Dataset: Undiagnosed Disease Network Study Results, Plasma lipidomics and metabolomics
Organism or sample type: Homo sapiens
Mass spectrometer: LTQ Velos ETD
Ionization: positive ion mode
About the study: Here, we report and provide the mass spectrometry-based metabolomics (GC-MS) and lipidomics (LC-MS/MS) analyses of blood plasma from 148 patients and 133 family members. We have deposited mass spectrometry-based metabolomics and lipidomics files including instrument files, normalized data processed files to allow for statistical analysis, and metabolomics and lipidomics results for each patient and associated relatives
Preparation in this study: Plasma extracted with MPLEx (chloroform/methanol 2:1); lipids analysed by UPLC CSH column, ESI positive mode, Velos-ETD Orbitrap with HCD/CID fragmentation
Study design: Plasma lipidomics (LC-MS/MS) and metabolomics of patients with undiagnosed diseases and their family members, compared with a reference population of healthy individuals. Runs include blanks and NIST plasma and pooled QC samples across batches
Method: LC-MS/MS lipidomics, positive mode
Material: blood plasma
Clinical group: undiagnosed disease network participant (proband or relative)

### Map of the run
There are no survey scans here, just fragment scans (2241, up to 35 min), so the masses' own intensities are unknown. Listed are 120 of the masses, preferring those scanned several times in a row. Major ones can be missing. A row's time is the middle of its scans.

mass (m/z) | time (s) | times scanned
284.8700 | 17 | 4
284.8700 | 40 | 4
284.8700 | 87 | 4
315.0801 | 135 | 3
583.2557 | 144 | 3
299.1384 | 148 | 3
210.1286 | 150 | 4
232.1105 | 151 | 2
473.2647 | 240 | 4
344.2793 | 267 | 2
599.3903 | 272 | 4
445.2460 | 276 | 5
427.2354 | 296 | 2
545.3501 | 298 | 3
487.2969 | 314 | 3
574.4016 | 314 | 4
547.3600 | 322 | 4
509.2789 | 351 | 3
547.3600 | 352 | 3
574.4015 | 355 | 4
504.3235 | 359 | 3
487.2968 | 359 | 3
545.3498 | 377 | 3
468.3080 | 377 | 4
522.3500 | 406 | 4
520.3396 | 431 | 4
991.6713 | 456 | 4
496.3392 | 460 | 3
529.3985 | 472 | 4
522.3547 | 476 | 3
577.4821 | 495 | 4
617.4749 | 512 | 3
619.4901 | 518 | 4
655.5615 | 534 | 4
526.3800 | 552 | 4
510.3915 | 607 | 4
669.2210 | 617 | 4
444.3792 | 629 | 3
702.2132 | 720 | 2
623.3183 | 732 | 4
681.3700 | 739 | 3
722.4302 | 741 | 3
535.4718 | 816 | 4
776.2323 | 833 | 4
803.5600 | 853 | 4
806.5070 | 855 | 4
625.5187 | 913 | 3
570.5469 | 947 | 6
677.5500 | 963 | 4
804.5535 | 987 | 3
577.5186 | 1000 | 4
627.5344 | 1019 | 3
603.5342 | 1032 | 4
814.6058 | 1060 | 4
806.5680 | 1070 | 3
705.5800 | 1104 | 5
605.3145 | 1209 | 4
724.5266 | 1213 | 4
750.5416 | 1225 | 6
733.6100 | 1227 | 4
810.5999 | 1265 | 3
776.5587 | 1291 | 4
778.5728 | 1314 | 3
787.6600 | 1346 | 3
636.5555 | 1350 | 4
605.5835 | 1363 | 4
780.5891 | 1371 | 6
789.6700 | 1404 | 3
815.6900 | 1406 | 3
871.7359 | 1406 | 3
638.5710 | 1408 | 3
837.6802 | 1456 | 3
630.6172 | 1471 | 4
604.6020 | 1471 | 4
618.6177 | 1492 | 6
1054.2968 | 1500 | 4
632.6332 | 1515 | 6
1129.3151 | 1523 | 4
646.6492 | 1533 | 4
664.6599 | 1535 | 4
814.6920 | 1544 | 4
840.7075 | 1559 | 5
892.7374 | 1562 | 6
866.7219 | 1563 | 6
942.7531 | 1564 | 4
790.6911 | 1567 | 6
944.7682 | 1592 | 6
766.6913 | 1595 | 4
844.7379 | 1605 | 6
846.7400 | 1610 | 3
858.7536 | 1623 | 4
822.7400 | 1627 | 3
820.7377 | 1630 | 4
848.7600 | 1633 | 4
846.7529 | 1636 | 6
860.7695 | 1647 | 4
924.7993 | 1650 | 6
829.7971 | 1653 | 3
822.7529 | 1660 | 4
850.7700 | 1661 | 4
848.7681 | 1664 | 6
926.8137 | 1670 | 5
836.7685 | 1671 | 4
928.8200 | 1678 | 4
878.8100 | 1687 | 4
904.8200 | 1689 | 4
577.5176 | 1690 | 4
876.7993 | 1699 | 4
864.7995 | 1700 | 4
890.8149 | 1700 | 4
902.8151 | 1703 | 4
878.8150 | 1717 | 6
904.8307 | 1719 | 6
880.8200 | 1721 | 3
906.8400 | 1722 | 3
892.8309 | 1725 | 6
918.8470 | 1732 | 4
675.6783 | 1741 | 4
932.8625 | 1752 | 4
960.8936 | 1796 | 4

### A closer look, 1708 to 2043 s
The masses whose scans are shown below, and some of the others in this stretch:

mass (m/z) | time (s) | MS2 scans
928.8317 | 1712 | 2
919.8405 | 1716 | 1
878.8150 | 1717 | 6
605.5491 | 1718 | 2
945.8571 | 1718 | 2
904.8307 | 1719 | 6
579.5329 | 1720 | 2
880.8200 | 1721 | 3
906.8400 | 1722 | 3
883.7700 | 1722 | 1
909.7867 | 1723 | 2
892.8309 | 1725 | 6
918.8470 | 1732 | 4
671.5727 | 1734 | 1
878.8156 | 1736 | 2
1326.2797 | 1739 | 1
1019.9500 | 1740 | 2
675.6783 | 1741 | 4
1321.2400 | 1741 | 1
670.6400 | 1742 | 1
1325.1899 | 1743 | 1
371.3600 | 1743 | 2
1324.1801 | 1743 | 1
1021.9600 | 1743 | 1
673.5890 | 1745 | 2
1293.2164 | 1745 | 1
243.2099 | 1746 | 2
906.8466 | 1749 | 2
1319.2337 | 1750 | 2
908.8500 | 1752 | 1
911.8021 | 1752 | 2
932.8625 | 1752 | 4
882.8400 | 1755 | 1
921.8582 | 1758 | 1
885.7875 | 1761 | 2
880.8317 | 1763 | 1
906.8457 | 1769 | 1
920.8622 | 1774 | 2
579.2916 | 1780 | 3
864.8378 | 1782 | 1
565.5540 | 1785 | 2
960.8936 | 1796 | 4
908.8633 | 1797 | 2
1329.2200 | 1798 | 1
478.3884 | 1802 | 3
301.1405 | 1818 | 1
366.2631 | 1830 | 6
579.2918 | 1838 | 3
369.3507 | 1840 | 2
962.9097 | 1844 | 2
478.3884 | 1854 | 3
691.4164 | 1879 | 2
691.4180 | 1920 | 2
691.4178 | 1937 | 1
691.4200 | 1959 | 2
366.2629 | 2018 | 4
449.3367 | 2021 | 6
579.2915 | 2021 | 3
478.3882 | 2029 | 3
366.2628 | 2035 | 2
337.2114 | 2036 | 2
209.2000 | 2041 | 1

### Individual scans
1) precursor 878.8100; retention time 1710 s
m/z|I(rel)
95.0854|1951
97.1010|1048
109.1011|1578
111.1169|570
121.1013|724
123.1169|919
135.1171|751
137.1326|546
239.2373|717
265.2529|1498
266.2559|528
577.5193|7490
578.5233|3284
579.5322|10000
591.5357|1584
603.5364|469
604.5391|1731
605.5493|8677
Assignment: Low-mass fragments fit 137.1326 C10H17+, 135.1171 C10H15+, 123.1169 C9H15+, 121.1013 C9H13+, 111.1169 C8H15+, 109.1011 C8H13+, 97.1010 C7H13+, 95.0854 C7H11+.

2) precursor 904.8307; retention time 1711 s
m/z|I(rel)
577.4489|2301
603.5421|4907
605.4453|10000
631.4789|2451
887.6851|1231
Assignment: Tentative composition C57H110NO6+. Much of the strong signal is not assigned to this ion.

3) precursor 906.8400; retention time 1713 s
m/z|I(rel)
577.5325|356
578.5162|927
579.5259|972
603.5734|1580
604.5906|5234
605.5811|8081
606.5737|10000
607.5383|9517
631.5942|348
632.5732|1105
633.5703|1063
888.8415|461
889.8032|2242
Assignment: Tentative composition C57H110NO6+. The selected precursor is its M+2 isotope peak.

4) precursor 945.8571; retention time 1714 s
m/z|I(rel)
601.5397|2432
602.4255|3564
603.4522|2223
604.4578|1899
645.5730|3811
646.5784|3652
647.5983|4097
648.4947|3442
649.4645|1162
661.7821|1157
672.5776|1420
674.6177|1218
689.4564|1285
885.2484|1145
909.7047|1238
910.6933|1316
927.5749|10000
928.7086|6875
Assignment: Tentative composition C59H113N2O6+. Another ion of the same compound would help confirm this. Much of the strong signal is not assigned to this ion.

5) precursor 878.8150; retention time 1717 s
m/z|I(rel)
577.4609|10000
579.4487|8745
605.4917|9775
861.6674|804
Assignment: Tentative composition C55H108NO6+. This scan alone may not settle the call. Much of the strong signal is not assigned to this ion.

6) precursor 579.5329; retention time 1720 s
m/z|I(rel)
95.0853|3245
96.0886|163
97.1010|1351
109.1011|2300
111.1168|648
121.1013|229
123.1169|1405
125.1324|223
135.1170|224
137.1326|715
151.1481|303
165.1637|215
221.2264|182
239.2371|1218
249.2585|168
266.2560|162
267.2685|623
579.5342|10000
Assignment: Tentative composition C37H71O4+.
Assigned peaks: 95.0853 C7H11+; 97.1010 C7H13+; 109.1011 C8H13+; 111.1168 C8H15+; 121.1013 C9H13+; 123.1169 C9H15+; 125.1324 C9H17+; 135.1170 C10H15+; 137.1326 C10H17+; 151.1481 C11H19+; 165.1637 C12H21+; 221.2264 C16H29+; 239.2371 C16H31O+; 249.2585 C18H33+; 267.2685 C18H35O+; 579.5342 C37H71O4+ (precursor)

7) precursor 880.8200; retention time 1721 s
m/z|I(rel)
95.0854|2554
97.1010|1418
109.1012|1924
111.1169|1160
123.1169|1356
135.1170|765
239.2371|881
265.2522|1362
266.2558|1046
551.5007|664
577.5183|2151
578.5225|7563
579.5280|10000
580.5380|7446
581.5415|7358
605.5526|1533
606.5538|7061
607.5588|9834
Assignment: Tentative composition C55H108NO6+. The selected precursor is its M+2 isotope peak.

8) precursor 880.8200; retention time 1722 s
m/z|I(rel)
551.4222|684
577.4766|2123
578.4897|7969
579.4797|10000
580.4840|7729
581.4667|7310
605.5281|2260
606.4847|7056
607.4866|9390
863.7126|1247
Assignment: Tentative composition C55H108NO6+. The selected precursor is its M+2 isotope peak.

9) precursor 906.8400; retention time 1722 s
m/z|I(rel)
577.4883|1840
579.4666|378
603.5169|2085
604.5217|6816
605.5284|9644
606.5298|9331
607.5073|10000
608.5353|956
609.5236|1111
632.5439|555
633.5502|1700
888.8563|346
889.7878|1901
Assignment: Tentative composition C57H110NO6+. The selected precursor is its M+2 isotope peak.

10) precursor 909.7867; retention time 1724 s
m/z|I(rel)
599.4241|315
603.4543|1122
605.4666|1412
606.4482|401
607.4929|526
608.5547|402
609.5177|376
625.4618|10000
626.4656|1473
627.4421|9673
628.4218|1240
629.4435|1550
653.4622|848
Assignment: The ion is C57H106NaO6+. This scan alone may not settle the call. Much of the strong signal is not assigned to this ion.

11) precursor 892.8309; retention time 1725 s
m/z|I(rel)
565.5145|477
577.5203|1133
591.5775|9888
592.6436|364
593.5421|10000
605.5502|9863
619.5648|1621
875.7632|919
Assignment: The ion is C56H110NO6+.

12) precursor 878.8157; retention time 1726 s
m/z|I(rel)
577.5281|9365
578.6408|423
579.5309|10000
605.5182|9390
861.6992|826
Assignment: The ion is C55H108NO6+.

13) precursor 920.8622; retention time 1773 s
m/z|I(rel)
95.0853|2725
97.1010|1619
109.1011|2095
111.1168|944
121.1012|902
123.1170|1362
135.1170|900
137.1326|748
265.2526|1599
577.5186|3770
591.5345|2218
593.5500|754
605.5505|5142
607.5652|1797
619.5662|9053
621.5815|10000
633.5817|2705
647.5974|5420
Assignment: [M+NH4]+ of TG 55:1, C58H110O6 (rule-based lipid annotation).
Assigned peaks: 95.0853 C7H11+; 97.1010 C7H13+; 109.1011 C8H13+; 111.1168 C8H15+; 121.1012 C9H13+; 123.1170 C9H15+; 135.1170 C10H15+; 137.1326 C10H17+; 265.2526 C18H33O+; 577.5186 C37H69O4+; 591.5345 C38H71O4+; 593.5500 C38H73O4+; 605.5505 C39H73O4+; 607.5652 C39H75O4+; 619.5662 C40H75O4+; 621.5815 C40H77O4+; 633.5817 C41H77O4+; 647.5974 C42H79O4+

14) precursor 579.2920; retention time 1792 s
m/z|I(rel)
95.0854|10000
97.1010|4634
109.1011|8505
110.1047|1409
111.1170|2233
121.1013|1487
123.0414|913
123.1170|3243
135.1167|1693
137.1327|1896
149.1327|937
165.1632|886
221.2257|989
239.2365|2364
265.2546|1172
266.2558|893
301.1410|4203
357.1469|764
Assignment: Tentative composition C32H44NaO8+. Another ion of the same compound would help confirm this. (p = 0.51).
Assigned peaks: 95.0854 C7H11+; 97.1010 C7H13+; 109.1011 C8H13+; 111.1170 C8H15+; 121.1013 C9H13+; 123.0414 C5H8NaO2+; 123.1170 C9H15+; 135.1167 C10H15+; 137.1327 C10H17+; 149.1327 C11H17+; 165.1632 C12H21+; 221.2257 C16H29+; 239.2365 C16H31O+; 301.1410 C16H22NaO4+; 357.1469 C22H22NaO3+

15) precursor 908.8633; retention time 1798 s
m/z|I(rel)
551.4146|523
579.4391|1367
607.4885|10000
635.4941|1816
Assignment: The ion is C57H114NO6+. This scan alone may not settle the call. Much of the strong signal is not assigned to this ion.

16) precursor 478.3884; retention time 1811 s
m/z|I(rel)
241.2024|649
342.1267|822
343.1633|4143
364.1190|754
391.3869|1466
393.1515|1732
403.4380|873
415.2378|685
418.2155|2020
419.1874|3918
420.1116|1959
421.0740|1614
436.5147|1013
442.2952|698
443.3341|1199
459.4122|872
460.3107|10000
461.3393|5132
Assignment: Tentative composition C29H52NO4+. Much of the strong signal is not assigned to this ion.

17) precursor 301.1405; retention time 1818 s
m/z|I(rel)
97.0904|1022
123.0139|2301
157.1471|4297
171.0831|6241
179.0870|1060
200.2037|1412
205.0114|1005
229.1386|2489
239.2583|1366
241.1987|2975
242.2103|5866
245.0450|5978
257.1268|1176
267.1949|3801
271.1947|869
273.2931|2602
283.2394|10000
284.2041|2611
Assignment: Tentative composition C16H22NaO4+. This scan alone may not settle the call. Much of the strong signal is not assigned to this ion.

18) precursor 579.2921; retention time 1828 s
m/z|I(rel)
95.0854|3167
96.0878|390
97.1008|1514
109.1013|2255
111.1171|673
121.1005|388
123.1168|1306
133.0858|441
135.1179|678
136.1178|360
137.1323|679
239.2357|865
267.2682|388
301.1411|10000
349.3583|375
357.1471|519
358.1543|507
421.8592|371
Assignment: Tentative composition C32H44NaO8+. (p = 0.59).
Assigned peaks: 95.0854 C7H11+; 97.1008 C7H13+; 109.1013 C8H13+; 111.1171 C8H15+; 123.1168 C9H15+; 135.1179 C10H15+; 137.1323 C10H17+; 301.1411 C16H22NaO4+; 357.1471 C22H22NaO3+

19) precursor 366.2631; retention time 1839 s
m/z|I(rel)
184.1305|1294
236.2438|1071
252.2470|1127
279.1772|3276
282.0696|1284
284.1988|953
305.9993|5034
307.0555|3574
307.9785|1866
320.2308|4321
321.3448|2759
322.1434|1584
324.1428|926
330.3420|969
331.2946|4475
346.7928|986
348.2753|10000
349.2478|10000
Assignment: Tentative composition C21H36NO4+. Much of the strong signal is not assigned to this ion.

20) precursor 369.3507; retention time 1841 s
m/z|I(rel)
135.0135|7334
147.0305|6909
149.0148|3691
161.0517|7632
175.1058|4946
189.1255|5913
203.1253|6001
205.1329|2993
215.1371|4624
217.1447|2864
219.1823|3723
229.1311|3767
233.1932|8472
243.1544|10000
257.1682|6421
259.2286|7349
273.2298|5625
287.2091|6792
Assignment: The ion is C27H45+. This scan alone may not settle the call. Much of the strong signal is not assigned to this ion.

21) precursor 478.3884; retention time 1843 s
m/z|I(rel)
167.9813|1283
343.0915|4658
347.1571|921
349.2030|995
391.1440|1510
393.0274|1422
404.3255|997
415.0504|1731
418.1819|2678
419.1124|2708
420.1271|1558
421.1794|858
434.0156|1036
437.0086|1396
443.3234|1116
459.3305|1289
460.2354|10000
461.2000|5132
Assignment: Tentative composition C29H52NO4+. This scan alone may not settle the call. Much of the strong signal is not assigned to this ion.

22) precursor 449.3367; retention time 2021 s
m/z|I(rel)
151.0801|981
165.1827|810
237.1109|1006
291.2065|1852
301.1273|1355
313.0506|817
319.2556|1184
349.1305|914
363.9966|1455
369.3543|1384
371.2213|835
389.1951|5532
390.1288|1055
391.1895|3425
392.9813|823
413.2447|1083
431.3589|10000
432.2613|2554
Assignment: Tentative composition C26H45N2O4+. This scan alone may not settle the call. Much of the strong signal is not assigned to this ion.

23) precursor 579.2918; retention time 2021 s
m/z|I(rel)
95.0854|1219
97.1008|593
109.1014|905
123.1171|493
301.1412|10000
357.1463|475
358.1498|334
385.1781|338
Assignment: Tentative composition C32H44NaO8+. (p = 0.59).
Assigned peaks: 95.0854 C7H11+; 97.1008 C7H13+; 109.1014 C8H13+; 123.1171 C9H15+; 301.1412 C16H22NaO4+; 357.1463 C22H22NaO3+

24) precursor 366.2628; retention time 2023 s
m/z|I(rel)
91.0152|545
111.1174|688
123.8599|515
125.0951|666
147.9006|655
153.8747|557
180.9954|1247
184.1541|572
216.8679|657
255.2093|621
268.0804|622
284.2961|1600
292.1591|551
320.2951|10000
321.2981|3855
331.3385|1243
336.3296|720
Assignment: Tentative composition C21H36NO4+. This scan alone may not settle the call.

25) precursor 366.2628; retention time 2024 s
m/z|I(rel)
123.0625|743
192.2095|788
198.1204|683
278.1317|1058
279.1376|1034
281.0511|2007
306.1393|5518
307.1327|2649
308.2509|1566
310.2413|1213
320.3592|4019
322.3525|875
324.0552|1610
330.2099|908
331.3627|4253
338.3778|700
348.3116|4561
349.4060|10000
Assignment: Tentative composition C21H36NO4+. This scan alone may not settle the call. Much of the strong signal is not assigned to this ion.

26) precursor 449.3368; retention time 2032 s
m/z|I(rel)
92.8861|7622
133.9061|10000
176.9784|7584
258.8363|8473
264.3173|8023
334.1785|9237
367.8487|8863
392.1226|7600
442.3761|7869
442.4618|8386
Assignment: Tentative composition C26H45N2O4+. This scan alone may not settle the call.

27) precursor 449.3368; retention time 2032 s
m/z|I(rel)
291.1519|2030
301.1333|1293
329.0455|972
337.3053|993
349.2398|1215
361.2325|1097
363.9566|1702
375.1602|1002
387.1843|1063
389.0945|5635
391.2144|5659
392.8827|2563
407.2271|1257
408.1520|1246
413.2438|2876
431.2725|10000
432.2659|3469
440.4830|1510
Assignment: Tentative composition C26H45N2O4+. This scan alone may not settle the call. Much of the strong signal is not assigned to this ion.

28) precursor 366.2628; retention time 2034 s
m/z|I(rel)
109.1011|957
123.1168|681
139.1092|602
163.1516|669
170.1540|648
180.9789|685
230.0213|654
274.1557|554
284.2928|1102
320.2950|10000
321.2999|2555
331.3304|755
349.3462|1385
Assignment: Tentative composition C21H36NO4+. This scan alone may not settle the call.

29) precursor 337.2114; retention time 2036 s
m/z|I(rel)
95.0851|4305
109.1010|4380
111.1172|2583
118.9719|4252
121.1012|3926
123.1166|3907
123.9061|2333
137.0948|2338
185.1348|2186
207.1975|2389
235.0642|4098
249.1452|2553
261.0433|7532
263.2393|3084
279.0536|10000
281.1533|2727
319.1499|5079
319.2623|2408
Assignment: Low-mass fragments fit 123.1166 C9H15+, 121.1012 C9H13+, 111.1172 C8H15+, 109.1010 C8H13+, 95.0851 C7H11+.

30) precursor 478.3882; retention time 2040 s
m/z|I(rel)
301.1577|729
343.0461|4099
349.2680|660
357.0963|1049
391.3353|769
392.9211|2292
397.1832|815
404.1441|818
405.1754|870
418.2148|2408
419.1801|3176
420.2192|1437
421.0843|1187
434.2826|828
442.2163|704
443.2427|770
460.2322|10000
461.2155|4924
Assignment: Tentative composition C29H52NO4+. Much of the strong signal is not assigned to this ion.

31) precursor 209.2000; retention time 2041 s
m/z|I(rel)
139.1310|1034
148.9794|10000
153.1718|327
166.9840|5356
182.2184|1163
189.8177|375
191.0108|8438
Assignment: Likely siloxane background ion. This scan alone may not settle the call. (p = 0.73)

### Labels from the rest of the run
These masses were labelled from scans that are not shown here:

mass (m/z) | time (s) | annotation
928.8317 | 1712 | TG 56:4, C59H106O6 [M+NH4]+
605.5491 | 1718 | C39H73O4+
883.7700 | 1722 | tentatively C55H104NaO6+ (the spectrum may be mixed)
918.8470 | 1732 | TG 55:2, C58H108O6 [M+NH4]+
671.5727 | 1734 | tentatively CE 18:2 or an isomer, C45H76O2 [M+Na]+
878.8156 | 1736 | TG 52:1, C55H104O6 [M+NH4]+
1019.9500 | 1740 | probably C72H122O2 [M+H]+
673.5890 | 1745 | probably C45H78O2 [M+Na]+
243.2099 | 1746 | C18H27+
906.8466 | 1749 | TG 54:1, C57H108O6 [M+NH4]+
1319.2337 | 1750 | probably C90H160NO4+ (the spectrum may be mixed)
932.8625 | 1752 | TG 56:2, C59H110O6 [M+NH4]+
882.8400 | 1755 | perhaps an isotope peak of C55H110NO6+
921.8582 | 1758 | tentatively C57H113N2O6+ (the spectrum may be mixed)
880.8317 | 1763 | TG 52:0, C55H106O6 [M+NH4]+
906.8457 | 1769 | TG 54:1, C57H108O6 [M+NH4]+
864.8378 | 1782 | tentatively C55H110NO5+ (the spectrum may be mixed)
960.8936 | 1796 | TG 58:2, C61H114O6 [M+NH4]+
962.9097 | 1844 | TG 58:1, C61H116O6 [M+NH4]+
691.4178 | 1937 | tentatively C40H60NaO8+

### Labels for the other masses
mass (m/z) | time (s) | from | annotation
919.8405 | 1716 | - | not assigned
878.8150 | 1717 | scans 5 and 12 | tentatively C55H108NO6+ (the spectrum may be mixed)
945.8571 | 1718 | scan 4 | tentatively C59H113N2O6+ (the spectrum may be mixed)
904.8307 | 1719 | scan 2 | tentatively C57H110NO6+ (the spectrum may be mixed)
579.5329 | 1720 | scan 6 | tentatively C37H71O4+
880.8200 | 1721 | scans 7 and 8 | perhaps an isotope peak of C55H108NO6+
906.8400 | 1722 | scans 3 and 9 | perhaps an isotope peak of C57H110NO6+
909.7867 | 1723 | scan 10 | probably C57H106NaO6+ (the spectrum may be mixed)
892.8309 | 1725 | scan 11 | probably C56H110NO6+
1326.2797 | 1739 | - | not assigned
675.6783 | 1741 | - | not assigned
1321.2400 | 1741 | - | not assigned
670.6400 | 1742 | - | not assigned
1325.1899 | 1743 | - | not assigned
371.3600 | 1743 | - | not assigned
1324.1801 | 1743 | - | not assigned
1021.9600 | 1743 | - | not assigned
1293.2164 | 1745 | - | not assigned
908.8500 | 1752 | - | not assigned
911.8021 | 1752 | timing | probably [M+Na]+ of the molecule that gives 906.8466 (TG 54:1)
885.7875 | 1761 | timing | probably [M+Na]+ of the molecule that gives 880.8317 (TG 52:0)
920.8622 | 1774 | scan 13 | TG 55:1, C58H110O6 [M+NH4]+
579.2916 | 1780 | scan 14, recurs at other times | tentatively C32H44NaO8+ (perhaps background, or a peak's tail)
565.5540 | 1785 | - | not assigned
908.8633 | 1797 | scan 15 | probably C57H114NO6+ (the spectrum may be mixed)
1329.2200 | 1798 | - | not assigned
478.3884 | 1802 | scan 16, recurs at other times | tentatively C29H52NO4+ (the spectrum may be mixed) (perhaps background, or a peak's tail)
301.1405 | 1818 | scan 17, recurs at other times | tentatively C16H22NaO4+ (the spectrum may be mixed) (perhaps background, or a peak's tail)
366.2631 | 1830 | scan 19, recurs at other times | tentatively C21H36NO4+ (the spectrum may be mixed) (perhaps background, or a peak's tail)
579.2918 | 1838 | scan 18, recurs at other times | tentatively C32H44NaO8+ (perhaps background, or a peak's tail)
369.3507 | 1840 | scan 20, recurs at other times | probably C27H45+ (the spectrum may be mixed) (perhaps background, or a peak's tail)
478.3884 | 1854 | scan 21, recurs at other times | tentatively C29H52NO4+ (the spectrum may be mixed) (perhaps background, or a peak's tail)
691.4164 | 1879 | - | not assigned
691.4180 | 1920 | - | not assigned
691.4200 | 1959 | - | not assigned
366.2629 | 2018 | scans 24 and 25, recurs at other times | tentatively C21H36NO4+ (perhaps background, or a peak's tail)
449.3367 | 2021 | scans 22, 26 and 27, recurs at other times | tentatively C26H45N2O4+ (the spectrum may be mixed) (perhaps background, or a peak's tail)
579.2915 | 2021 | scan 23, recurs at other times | tentatively C32H44NaO8+ (perhaps background, or a peak's tail)
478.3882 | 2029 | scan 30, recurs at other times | tentatively C29H52NO4+ (the spectrum may be mixed) (perhaps background, or a peak's tail)
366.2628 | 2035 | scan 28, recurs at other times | tentatively C21H36NO4+ (perhaps background, or a peak's tail)
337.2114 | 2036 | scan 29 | not assigned
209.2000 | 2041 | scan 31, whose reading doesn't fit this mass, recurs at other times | not assigned (perhaps background, or a peak's tail)

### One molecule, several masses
- At 1749 s, 2 masses probably come from one molecule, TG 54:1 (C57H108O6): 906.8466 [M+NH4]+ and 911.8021 [M+Na]+.
- At 1763 s, 2 masses probably come from one molecule, TG 52:0 (C55H106O6): 880.8317 [M+NH4]+ and 885.7875 [M+Na]+.